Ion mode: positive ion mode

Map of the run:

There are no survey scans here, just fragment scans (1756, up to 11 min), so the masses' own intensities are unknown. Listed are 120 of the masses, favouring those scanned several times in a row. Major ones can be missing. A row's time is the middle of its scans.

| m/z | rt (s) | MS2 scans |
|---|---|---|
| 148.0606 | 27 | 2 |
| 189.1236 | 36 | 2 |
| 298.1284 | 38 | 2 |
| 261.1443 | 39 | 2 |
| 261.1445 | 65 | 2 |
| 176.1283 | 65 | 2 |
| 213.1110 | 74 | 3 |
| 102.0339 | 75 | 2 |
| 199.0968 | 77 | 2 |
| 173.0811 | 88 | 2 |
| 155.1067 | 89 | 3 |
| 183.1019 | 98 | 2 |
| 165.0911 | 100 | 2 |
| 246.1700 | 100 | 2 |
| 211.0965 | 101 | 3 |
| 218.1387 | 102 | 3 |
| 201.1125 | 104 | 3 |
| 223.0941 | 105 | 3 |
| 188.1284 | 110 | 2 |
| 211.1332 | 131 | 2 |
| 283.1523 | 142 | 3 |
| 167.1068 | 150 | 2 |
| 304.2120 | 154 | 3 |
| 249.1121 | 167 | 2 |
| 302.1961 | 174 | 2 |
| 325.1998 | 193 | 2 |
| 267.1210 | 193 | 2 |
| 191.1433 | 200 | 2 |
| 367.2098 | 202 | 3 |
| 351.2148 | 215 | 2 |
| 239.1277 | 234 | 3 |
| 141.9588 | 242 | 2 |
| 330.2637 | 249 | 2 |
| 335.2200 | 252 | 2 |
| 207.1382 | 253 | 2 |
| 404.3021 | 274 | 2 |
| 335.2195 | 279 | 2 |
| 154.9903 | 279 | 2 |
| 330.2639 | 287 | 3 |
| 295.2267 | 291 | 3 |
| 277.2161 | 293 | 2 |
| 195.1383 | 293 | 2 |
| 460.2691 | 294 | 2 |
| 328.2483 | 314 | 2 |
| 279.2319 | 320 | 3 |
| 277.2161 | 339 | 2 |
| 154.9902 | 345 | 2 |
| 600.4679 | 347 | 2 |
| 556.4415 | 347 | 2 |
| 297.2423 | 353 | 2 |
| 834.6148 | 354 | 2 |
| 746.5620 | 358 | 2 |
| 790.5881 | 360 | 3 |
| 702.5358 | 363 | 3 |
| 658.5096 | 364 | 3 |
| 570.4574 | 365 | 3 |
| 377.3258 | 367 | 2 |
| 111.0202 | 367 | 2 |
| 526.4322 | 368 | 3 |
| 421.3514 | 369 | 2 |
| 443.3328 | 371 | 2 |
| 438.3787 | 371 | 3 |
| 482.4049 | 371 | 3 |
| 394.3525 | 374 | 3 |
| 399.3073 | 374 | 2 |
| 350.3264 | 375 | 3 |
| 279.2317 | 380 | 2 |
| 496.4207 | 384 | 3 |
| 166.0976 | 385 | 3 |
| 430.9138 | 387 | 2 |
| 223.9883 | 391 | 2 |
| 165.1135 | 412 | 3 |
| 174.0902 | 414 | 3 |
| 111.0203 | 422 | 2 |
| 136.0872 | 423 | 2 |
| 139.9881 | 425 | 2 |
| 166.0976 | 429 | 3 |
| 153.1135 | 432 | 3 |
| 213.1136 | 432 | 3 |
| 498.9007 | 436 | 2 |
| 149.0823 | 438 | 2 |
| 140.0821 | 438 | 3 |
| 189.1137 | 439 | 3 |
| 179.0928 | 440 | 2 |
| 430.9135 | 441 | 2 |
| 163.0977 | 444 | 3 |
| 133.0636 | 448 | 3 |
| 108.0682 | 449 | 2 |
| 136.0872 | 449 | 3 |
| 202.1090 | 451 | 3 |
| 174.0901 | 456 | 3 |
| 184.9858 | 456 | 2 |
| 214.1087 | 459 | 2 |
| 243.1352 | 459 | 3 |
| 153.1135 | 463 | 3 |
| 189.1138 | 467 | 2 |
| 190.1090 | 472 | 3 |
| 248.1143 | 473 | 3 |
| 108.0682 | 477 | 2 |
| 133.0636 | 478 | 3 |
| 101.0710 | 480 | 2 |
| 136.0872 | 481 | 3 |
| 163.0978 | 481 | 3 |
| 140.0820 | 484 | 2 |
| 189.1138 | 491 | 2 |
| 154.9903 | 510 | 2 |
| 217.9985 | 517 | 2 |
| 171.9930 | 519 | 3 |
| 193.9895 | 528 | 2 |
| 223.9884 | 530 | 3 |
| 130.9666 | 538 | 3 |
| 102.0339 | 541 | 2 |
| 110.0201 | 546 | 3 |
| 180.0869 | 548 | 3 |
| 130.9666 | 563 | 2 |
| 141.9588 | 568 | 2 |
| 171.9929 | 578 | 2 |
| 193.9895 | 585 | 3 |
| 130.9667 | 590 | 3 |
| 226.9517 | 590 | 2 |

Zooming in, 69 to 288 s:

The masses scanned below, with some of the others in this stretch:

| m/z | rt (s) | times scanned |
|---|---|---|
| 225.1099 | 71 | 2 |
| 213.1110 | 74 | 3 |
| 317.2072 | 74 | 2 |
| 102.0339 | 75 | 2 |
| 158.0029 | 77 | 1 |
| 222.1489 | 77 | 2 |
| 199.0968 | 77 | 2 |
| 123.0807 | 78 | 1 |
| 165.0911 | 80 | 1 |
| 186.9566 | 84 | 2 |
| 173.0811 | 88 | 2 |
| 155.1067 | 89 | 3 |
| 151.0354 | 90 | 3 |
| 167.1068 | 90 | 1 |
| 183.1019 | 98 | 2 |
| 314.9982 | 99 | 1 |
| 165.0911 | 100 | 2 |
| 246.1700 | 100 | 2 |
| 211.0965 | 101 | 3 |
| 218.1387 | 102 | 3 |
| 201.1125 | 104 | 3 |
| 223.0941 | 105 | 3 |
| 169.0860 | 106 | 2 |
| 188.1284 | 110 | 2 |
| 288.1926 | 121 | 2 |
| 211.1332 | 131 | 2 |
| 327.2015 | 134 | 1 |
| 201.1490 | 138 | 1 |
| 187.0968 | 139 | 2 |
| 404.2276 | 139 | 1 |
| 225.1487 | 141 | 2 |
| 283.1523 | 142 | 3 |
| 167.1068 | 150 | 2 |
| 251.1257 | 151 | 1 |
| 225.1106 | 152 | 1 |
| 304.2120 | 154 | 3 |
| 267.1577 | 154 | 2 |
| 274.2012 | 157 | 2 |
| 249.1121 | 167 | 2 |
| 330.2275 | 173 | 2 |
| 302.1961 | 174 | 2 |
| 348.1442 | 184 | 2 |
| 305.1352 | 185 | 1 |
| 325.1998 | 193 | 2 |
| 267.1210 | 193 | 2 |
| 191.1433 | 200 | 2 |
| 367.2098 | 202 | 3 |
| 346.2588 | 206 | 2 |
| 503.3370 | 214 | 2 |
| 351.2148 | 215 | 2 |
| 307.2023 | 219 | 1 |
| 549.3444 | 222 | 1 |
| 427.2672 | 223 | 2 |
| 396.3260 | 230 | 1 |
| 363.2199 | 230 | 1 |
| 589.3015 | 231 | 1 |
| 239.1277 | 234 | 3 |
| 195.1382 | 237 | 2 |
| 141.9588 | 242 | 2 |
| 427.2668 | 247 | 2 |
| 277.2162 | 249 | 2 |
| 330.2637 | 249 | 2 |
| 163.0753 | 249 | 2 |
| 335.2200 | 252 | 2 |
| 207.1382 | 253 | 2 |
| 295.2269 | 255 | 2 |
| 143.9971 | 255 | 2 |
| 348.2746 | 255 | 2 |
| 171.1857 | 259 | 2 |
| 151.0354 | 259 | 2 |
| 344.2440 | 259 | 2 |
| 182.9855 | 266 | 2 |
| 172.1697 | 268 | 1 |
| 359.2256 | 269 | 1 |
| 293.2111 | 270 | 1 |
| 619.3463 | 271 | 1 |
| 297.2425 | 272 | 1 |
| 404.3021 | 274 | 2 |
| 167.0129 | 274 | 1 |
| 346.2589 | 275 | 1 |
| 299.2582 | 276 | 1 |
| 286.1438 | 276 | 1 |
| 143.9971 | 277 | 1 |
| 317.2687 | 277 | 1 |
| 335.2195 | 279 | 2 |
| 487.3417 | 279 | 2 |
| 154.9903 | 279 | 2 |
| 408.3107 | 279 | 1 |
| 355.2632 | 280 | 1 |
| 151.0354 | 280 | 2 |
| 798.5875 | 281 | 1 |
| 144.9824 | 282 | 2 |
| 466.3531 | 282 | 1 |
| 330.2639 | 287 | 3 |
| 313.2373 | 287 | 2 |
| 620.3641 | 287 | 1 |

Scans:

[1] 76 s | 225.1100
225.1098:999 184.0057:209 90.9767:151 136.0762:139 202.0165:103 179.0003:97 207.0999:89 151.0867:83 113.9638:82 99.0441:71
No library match. No formula scored well. Neutral losses: H2O to 207.0999. Low-mass fragments fit 151.0867 C8H11N2O+, 99.0441 C5H7O2+.

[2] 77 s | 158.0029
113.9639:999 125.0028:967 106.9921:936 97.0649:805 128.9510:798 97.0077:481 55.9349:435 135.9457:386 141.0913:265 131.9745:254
Likely iron adduct ion: FeC5H10O2+.

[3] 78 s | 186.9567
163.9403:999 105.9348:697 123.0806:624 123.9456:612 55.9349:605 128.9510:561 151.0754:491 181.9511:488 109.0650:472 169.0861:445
Likely iron adduct ion: FeC4H5NO4+.

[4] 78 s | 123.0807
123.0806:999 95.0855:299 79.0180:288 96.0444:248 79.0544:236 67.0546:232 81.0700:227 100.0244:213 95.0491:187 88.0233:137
Ion C8H11O+, likely [M+H]+ of C8H10O; structure open.
Peaks: 123.0806: precursor; 95.0855: C7H11+ (loss of CO); 95.0491: C6H7O+ (loss of C2H4); 81.0700: C6H9+ (loss of C2H2O); 79.0544: C6H7+ (loss of C2H4O); 79.0180: C5H3O+ (loss of C3H8); 67.0546: C5H7+ (loss of C3H4O)
Structure candidates for C8H10O [M+H]+, most likely first: 1-Phenylethanol, CC(O)c1ccccc1: 0.12; 2-Phenylethanol, OCCc1ccccc1: 0.05; 2-Methylbenzyl alcohol, Cc1ccccc1CO: 0.05; not listed: 0.78

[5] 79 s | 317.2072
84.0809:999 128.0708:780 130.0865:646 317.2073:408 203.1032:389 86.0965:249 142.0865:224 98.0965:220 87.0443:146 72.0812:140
Ion C15H29N2O5+, likely [M+H]+ of C15H28N2O5; structure open.
Peaks: 317.2073: precursor; 203.1032: C8H15N2O4+; 142.0865: C7H12NO2+; 130.0865: C6H12NO2+; 128.0708: C6H10NO2+; 98.0965: C6H12N+; 87.0443: C4H7O2+; 86.0965: C5H12N+; 84.0809: C5H10N+; 72.0812: C4H10N+

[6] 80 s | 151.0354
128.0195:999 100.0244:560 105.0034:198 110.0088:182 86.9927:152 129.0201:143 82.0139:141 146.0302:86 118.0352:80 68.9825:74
Likely magnesium adduct ion: MgC5H7N2O2+.

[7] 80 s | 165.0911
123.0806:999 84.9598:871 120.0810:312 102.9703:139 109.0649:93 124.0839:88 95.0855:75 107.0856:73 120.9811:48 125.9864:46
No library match. No formula scored well. Neutral losses: C2H2O to 123.0806. Low-mass fragments fit 123.0806 C8H11O+, 120.0810 C8H10N+, 109.0649 C7H9O+, 107.0856 C8H11+, 95.0855 C7H11+.

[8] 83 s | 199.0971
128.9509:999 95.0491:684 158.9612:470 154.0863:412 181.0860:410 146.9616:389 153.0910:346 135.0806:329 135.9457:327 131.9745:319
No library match. No formula scored well. Neutral losses: H2O to 181.0860, CH2O2 to 153.0910, CH2O2 + H2O to 135.0806. Low-mass fragments fit 154.0863 C8H12NO2+, 135.0806 C9H11O+, 95.0491 C6H7O+.

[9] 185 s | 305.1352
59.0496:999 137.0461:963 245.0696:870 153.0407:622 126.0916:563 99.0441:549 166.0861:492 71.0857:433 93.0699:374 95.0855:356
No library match. No formula scored well. Low-mass fragments fit 137.0461 C5H5N4O+, 126.0916 C7H12NO+, 99.0441 C5H7O2+, 95.0855 C7H11+, 93.0699 C7H9+, 71.0857 C5H11+, 59.0496 C3H7O+.

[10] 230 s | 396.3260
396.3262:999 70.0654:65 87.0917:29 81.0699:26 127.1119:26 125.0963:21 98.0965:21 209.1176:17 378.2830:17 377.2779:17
Tentative composition C27H42NO+. This ion alone may not settle the call.
Peaks: 396.3262: precursor; 127.1119: C8H15O+; 125.0963: C8H13O+; 98.0965: C6H12N+; 81.0699: C6H9+; 70.0654: C4H8N+

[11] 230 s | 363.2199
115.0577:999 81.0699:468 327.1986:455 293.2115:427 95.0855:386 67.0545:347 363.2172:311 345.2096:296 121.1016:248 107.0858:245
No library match. Formula candidates: C18H35O5S+ 0.68. The first would be C18H34O5S as [M+H]+. Under C18H35O5S+: peaks explained: 345.2096 C18H33O4S+, 327.1986 C18H31O3S+, 293.2115 C18H29O3+, 121.1016 C9H13+, 115.0577 C6H11S+, 107.0858 C8H11+, 95.0855 C7H11+, 81.0699 C6H9+, 67.0545 C5H7+. Neutral losses: H2O to 345.2096, 2 H2O to 327.1986.

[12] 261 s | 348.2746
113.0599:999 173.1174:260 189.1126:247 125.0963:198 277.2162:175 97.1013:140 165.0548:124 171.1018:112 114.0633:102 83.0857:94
Tentative composition C18H38NO5+.
Peaks: 277.2162: C18H29O2+; 189.1126: C9H17O4+; 173.1174: C9H17O3+; 171.1018: C9H15O3+; 125.0963: C8H13O+; 113.0599: C6H9O2+; 97.1013: C7H13+; 83.0857: C6H11+

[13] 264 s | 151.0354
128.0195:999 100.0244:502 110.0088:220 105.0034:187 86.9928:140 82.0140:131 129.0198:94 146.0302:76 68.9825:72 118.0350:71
Likely magnesium adduct ion: MgC5H7N2O2+.

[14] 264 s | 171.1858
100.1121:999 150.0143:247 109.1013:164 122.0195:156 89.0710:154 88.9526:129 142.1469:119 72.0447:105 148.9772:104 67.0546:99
Ion C10H23N2+, likely [M+H]+ of C10H22N2; structure open.
Peaks: 100.1121: C6H14N+ (loss of C4H9N); 67.0546: C5H7+

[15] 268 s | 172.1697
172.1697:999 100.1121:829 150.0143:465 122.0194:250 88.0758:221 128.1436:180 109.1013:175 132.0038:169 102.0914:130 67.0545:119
Ion C10H22NO+, likely [M+H]+ of C10H21NO; structure open.
Peaks: 172.1697: precursor; 128.1436: C8H18N+ (loss of C2H4O); 109.1013: C8H13+; 102.0914: C5H12NO+ (loss of C5H10); 100.1121: C6H14N+ (loss of C4H8O); 88.0758: C4H10NO+ (loss of C6H12); 67.0545: C5H7+
Structure candidates for C10H21NO [M+H]+, most likely first: N,N-Dimethyloctanamide, CCCCCCCC(=O)N(C)C: 0.08; N-pentylpentanamide, CCCCCNC(=O)CCCC: 0.05; Decanamide, CCCCCCCCCC(N)=O: 0.05; not listed: 0.82

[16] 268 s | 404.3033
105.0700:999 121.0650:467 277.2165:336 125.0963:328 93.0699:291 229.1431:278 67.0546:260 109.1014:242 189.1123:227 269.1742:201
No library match. No formula scored well. Low-mass fragments fit 125.0963 C8H13O+, 121.0650 C8H9O+, 109.1014 C8H13+, 105.0700 C8H9+, 93.0699 C7H9+, 67.0546 C5H7+.

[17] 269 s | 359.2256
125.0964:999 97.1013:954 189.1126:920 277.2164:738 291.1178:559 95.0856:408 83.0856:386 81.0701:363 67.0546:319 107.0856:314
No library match. Formula candidates: C19H35O4S+ 0.14. Low-mass fragments fit 125.0964 C8H13O+, 107.0856 C8H11+, 97.1013 C7H13+, 95.0856 C7H11+, 83.0856 C6H11+, 81.0701 C6H9+, 67.0546 C5H7+.

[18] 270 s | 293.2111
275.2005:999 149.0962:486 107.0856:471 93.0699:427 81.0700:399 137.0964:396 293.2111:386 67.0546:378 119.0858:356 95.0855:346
Composition C18H29O3+; not identified further. Likely class: Fatty Acyls.
Peaks: 293.2111: precursor; 275.2005: C18H27O2+ (loss of H2O); 149.0962: C10H13O+; 137.0964: C9H13O+; 119.0858: C9H11+; 107.0856: C8H11+; 95.0855: C7H11+; 93.0699: C7H9+; 81.0700: C6H9+; 67.0546: C5H7+

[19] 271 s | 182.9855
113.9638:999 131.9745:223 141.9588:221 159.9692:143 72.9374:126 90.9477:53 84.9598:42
Likely inorganic or metal-containing ion.

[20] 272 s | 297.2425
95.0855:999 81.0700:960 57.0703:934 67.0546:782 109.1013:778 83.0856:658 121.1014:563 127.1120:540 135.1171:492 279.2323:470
Composition C18H33O3+; not identified further.
Peaks: 279.2323: C18H31O2+ (loss of H2O); 135.1171: C10H15+; 127.1120: C8H15O+; 121.1014: C9H13+; 109.1013: C8H13+; 95.0855: C7H11+; 83.0856: C6H11+; 81.0700: C6H9+; 67.0546: C5H7+; 57.0703: C4H9+

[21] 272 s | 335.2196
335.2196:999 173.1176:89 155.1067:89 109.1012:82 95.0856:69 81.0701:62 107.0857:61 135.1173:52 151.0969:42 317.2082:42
Tentative composition C18H32NaO4+. A better scan would help confirm this.
Peaks: 335.2196: precursor; 317.2082: C18H30NaO3+ (loss of H2O); 173.1176: C9H17O3+; 155.1067: C9H15O2+; 151.0969: C6H15O4+; 135.1173: C10H15+; 109.1012: C8H13+; 107.0857: C8H11+; 95.0856: C7H11+; 81.0701: C6H9+

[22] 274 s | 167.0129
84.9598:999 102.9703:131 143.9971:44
Likely inorganic or metal-containing ion.

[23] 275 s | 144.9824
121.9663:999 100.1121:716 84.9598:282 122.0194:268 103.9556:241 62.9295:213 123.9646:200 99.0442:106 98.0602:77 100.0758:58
Likely inorganic or metal-containing ion. A better scan would help confirm this.

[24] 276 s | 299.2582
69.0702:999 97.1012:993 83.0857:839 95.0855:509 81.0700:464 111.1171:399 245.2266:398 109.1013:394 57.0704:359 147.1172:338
Composition C18H35O3+; not identified further.
Peaks: 245.2266: C18H29+ (loss of 3 H2O); 147.1172: C11H15+; 111.1171: C8H15+; 109.1013: C8H13+; 97.1012: C7H13+; 95.0855: C7H11+; 83.0857: C6H11+; 81.0700: C6H9+; 69.0702: C5H9+; 57.0704: C4H9+

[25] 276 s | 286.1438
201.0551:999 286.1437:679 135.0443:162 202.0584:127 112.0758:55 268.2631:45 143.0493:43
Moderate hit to Piperine, O=C(C=CC=Cc1ccc2c(c1)OCO2)N1CCCCC1; C17H19NO3 as [M+H]+. The formula is firmer than the structure. (Alkaloids and derivatives).
Peaks: 286.1437: precursor; 201.0551: C12H9O3+ (loss of C5H11N); 143.0493: C10H7O+; 135.0443: C8H7O2+; 112.0758: C6H10NO+

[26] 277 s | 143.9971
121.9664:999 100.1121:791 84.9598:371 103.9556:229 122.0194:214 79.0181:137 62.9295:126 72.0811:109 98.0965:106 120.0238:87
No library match. No formula scored well. Low-mass fragments fit 79.0181 C5H3O+.

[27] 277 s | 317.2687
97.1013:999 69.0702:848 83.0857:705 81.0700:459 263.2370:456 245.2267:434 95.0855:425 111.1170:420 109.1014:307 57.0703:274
[M+H]+ of C18H36O4; probably 9,10-Dihydroxystearic acid, CCCCCCCCC(O)C(O)CCCCCCCC(=O)O or a near isomer. Likely class: Fatty Acyls.
Peaks: 263.2370: C18H31O+ (loss of 3 H2O); 245.2267: C18H29+; 111.1170: C8H15+; 109.1014: C8H13+; 97.1013: C7H13+; 95.0855: C7H11+; 83.0857: C6H11+; 81.0700: C6H9+; 69.0702: C5H9+; 57.0703: C4H9+

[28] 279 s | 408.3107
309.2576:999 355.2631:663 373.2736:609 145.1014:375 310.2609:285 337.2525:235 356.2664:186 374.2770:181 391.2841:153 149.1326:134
Level 3: C24H38O4 | [M+NH4]+ | 12-Ketolithocholic acid or isomer | CC(CCC(=O)O)C1CCC2C3CCC4CC(O)CCC4(C)C3CC(=O)C12C.
Peaks: 391.2841: C24H39O4+ (loss of NH3); 373.2736: C24H37O3+ (loss of H2O + NH3); 355.2631: C24H35O2+ (loss of 2 H2O + NH3); 337.2525: C24H33O+; 309.2576: C23H33+; 149.1326: C11H17+; 145.1014: C11H13+

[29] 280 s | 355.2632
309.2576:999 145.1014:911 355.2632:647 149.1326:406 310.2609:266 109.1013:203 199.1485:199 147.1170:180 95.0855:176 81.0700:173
Comes out with scan 28, and the two masses fit one molecule, C24H38O4, as [M+NH4]+ there and [M+H-2H2O]+ here. So this ion is probably C24H35O2+.
Peaks: 355.2632: precursor; 309.2576: C23H33+ (loss of CH2O2); 199.1485: C15H19+; 149.1326: C11H17+; 147.1170: C11H15+; 145.1014: C11H13+; 109.1013: C8H13+; 95.0855: C7H11+; 81.0700: C6H9+

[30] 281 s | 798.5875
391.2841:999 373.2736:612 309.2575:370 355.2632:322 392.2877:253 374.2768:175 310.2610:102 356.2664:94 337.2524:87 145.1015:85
Appears at about the same time as scan 28, and the two masses fit one molecule, C24H38O4, as [M+NH4]+ there and [2M+NH4]+ here. [2M+NH4]+ of C24H38O4; probably 12-Ketolithocholic acid, CC(CCC(=O)O)C1CCC2C3CCC4CC(O)CCC4(C)C3CC(=O)C12C or a near isomer. Likely class: Steroids and steroid derivatives. This ion alone may not settle the call.
Peaks: 391.2841: C24H39O4+; 373.2736: C24H37O3+; 355.2632: C24H35O2+; 337.2524: C24H33O+; 309.2575: C23H33+; 145.1015: C11H13+

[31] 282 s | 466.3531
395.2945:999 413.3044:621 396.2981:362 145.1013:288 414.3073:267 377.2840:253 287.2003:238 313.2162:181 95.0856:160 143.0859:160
Ion C27H48NO5+, likely [M+NH4]+ of C27H44O5; structure open. Likely class: Steroids and steroid derivatives.
Peaks: 413.3044: C27H41O3+ (loss of 2 H2O + NH3); 395.2945: C27H39O2+; 377.2840: C27H37O+; 145.1013: C11H13+; 143.0859: C11H11+; 95.0856: C7H11+
Structure candidates for C27H44O5 [M+NH4]+, most likely first: 3alpha,12alpha-Dihydroxy-7-oxo-5beta-cholestan-26-oic acid, CC(CCCC(C)C1CCC2C3C(=O)CC4CC(O)CCC4(C)C3CC(O)C12C)C(=O)O: 0.15; CC1(C)CCC(C(C)(O)C2CCC3(O)C4=CCC5CC(O)C(O)CC5(C)C4CCC23C)O1: 0.04; not listed: 0.81

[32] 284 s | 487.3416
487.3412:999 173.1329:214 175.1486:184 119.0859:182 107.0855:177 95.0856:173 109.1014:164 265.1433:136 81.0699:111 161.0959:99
Ion C30H47O5+, likely [M+H]+ of C30H46O5; structure open. Likely class: Prenol lipids.
Peaks: 487.3412: precursor; 265.1433: C15H21O4+; 175.1486: C13H19+; 173.1329: C13H17+; 161.0959: C11H13O+; 119.0859: C9H11+; 109.1014: C8H13+; 107.0855: C8H11+; 95.0856: C7H11+; 81.0699: C6H9+
Structure candidates for C30H46O5 [M+H]+, most likely first: CC1(C(=O)O)CCC2(C)CCC3(C)C(=CC(=O)C4C5(C)CC(O)C(O)C(C)(C)C5CCC43C)C2C1: 0.13; 24-Hydroxyglycyrrhetic acid, CC1(C(=O)O)CCC2(C)CCC3(C)C(=CC(=O)C4C5(C)CCC(O)C(C)(CO)C5CCC43C)C2C1: 0.04; CC1(C(=O)O)CCC2(C)CCC3(C)C(=CC(=O)C4C5(C)CCC(O)C(C)(C)C5C(O)CC43C)C2C1: 0.03; Glabric acid, CC12CCC3(C)C(=CC(=O)C4C5(C)CCC(O)C(C)(C)C5CCC43C)C1CC(C)(C(=O)O)C(O)C2: 0.03; not listed: 0.77

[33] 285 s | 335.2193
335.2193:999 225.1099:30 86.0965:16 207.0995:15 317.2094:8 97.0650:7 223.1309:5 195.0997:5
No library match. No formula scored well. Neutral losses: H2O to 317.2094. Low-mass fragments fit 97.0650 C6H9O+, 86.0965 C5H12N+.

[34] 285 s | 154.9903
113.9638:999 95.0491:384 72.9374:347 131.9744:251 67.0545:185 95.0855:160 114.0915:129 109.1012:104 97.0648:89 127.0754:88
Likely iron adduct ion: FeC4H7N2O+.

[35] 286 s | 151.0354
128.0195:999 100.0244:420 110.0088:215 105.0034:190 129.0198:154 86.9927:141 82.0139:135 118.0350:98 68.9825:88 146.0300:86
Likely magnesium adduct ion: MgC5H7N2O2+.

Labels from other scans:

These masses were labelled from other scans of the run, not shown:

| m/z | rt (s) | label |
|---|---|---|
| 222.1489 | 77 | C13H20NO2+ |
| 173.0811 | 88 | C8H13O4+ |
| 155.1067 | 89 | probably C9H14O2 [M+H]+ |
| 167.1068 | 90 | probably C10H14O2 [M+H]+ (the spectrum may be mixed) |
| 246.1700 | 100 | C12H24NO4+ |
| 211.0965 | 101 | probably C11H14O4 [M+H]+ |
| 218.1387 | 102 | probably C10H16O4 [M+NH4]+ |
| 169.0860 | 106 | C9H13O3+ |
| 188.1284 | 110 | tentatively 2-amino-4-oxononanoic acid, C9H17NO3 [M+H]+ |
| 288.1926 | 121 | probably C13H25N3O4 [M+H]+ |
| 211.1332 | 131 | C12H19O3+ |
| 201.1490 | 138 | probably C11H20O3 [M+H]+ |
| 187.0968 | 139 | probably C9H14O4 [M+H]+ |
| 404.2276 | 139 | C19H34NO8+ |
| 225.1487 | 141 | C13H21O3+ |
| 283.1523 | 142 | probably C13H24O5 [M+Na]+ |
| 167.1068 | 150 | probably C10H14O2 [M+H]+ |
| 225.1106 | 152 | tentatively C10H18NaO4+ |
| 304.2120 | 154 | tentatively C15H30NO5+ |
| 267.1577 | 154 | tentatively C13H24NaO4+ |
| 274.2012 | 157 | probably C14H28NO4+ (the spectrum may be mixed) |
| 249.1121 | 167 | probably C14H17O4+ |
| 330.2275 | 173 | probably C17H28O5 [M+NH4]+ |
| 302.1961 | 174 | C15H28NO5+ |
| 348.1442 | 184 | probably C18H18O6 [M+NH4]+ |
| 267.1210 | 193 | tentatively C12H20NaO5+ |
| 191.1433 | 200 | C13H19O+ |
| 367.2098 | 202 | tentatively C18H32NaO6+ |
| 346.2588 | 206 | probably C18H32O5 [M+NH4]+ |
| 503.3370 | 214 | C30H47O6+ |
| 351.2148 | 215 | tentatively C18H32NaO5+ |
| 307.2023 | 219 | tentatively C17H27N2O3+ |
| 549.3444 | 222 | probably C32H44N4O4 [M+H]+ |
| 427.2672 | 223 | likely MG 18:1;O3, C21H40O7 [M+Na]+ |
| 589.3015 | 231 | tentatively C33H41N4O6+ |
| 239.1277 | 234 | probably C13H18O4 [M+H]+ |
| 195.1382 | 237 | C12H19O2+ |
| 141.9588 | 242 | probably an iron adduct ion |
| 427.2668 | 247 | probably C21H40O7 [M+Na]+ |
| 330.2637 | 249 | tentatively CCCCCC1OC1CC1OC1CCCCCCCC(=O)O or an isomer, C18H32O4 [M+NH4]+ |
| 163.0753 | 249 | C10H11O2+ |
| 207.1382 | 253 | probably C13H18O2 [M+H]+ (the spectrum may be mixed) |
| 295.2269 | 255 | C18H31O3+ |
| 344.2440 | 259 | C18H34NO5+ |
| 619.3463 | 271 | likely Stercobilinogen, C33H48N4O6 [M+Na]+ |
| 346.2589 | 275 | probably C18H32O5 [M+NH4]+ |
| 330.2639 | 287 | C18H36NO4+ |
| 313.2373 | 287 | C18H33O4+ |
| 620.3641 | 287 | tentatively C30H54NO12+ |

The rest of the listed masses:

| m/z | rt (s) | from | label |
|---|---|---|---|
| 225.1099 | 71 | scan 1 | unassigned |
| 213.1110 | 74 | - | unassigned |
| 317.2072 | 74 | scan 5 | probably C15H28N2O5 [M+H]+ |
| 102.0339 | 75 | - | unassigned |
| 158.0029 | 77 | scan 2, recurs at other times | probably an iron adduct ion (perhaps background, or a peak's tail) |
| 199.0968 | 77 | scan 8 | unassigned |
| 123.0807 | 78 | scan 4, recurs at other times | probably C8H10O [M+H]+ (perhaps background, or a peak's tail) |
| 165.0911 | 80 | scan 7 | unassigned |
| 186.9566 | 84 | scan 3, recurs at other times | probably an iron adduct ion (perhaps background, or a peak's tail) |
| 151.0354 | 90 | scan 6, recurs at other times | probably a magnesium adduct ion (perhaps background, or a peak's tail) |
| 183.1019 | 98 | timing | probably [M+H-H2O]+ of the molecule that gives 218.1387 (C10H16O4) |
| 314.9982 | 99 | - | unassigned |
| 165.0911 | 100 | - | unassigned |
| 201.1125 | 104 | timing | probably [M+H]+ of the molecule that gives 218.1387 (C10H16O4) |
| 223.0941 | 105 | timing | probably [M+Na]+ of the molecule that gives 218.1387 (C10H16O4) |
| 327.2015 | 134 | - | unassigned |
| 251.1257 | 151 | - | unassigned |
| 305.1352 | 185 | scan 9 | unassigned |
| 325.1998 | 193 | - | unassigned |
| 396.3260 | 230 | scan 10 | tentatively C27H42NO+ |
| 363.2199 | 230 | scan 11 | unassigned |
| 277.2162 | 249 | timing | probably [M+H-2H2O]+ of the molecule that gives 330.2637 (tentatively CCCCCC1OC1CC1OC1CCCCCCCC(=O)O or an isomer) |
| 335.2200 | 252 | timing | probably [M+Na]+ of the molecule that gives 330.2637 (tentatively CCCCCC1OC1CC1OC1CCCCCCCC(=O)O or an isomer) |
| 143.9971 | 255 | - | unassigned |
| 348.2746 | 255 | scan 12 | tentatively C18H38NO5+ |
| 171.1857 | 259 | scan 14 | probably C10H22N2 [M+H]+ |
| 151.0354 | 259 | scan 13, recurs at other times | probably a magnesium adduct ion (perhaps background, or a peak's tail) |
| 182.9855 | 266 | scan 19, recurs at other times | probably an inorganic or metal-containing ion (perhaps background, or a peak's tail) |
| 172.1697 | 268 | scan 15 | probably C10H21NO [M+H]+ |
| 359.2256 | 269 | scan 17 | unassigned |
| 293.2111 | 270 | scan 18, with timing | probably [M+H-2H2O]+ of the molecule that gives 346.2589 (C18H32O5) |
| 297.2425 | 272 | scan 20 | C18H33O3+ |
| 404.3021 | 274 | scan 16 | unassigned |
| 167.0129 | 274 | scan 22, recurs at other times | probably an inorganic or metal-containing ion (perhaps background, or a peak's tail) |
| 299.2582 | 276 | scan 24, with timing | probably [M+H-H2O]+ of the molecule that gives 317.2687 (likely 9,10-Dihydroxystearic acid or an isomer) |
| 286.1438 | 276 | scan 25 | tentatively Piperine or an isomer, C17H19NO3 [M+H]+ |
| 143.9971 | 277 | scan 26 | unassigned |
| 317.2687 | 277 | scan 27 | likely 9,10-Dihydroxystearic acid or an isomer, C18H36O4 [M+H]+ |
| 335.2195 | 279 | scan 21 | tentatively C18H32NaO4+ |
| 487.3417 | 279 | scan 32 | probably C30H46O5 [M+H]+ |
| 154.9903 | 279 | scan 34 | probably an iron adduct ion |
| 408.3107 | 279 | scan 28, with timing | probably [M+NH4]+ of the molecule that gives 798.5875 (likely 12-Ketolithocholic acid or an isomer) |
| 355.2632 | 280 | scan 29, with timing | probably [M+H-2H2O]+ of the molecule that gives 798.5875 (likely 12-Ketolithocholic acid or an isomer) |
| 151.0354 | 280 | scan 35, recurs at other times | probably a magnesium adduct ion (perhaps background, or a peak's tail) |
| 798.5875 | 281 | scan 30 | likely 12-Ketolithocholic acid or an isomer, C24H38O4 [2M+NH4]+ |
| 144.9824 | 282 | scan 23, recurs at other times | probably an inorganic or metal-containing ion (perhaps background, or a peak's tail) |
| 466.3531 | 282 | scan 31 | probably C27H44O5 [M+NH4]+ |

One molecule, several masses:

- At 102 s, 4 masses probably come from one molecule, C10H16O4: 218.1387 [M+NH4]+, 201.1125 [M+H]+, 223.0941 [M+Na]+ and 183.1019 [M+H-H2O]+.
- At 249 s, 3 masses probably come from one molecule, tentatively CCCCCC1OC1CC1OC1CCCCCCCC(=O)O or an isomer (C18H32O4): 330.2637 [M+NH4]+, 335.2200 [M+Na]+ and 277.2162 [M+H-2H2O]+.
- At 275 s, 2 masses probably come from one molecule, C18H32O5: 346.2589 [M+NH4]+ and 293.2111 [M+H-2H2O]+.
- At 277 s, 2 masses probably come from one molecule, likely 9,10-Dihydroxystearic acid or an isomer (C18H36O4): 317.2687 [M+H]+ and 299.2582 [M+H-H2O]+.
- At 281 s, 3 masses probably come from one molecule, likely 12-Ketolithocholic acid or an isomer (C24H38O4): 798.5875 [2M+NH4]+, 408.3107 [M+NH4]+ and 355.2632 [M+H-2H2O]+.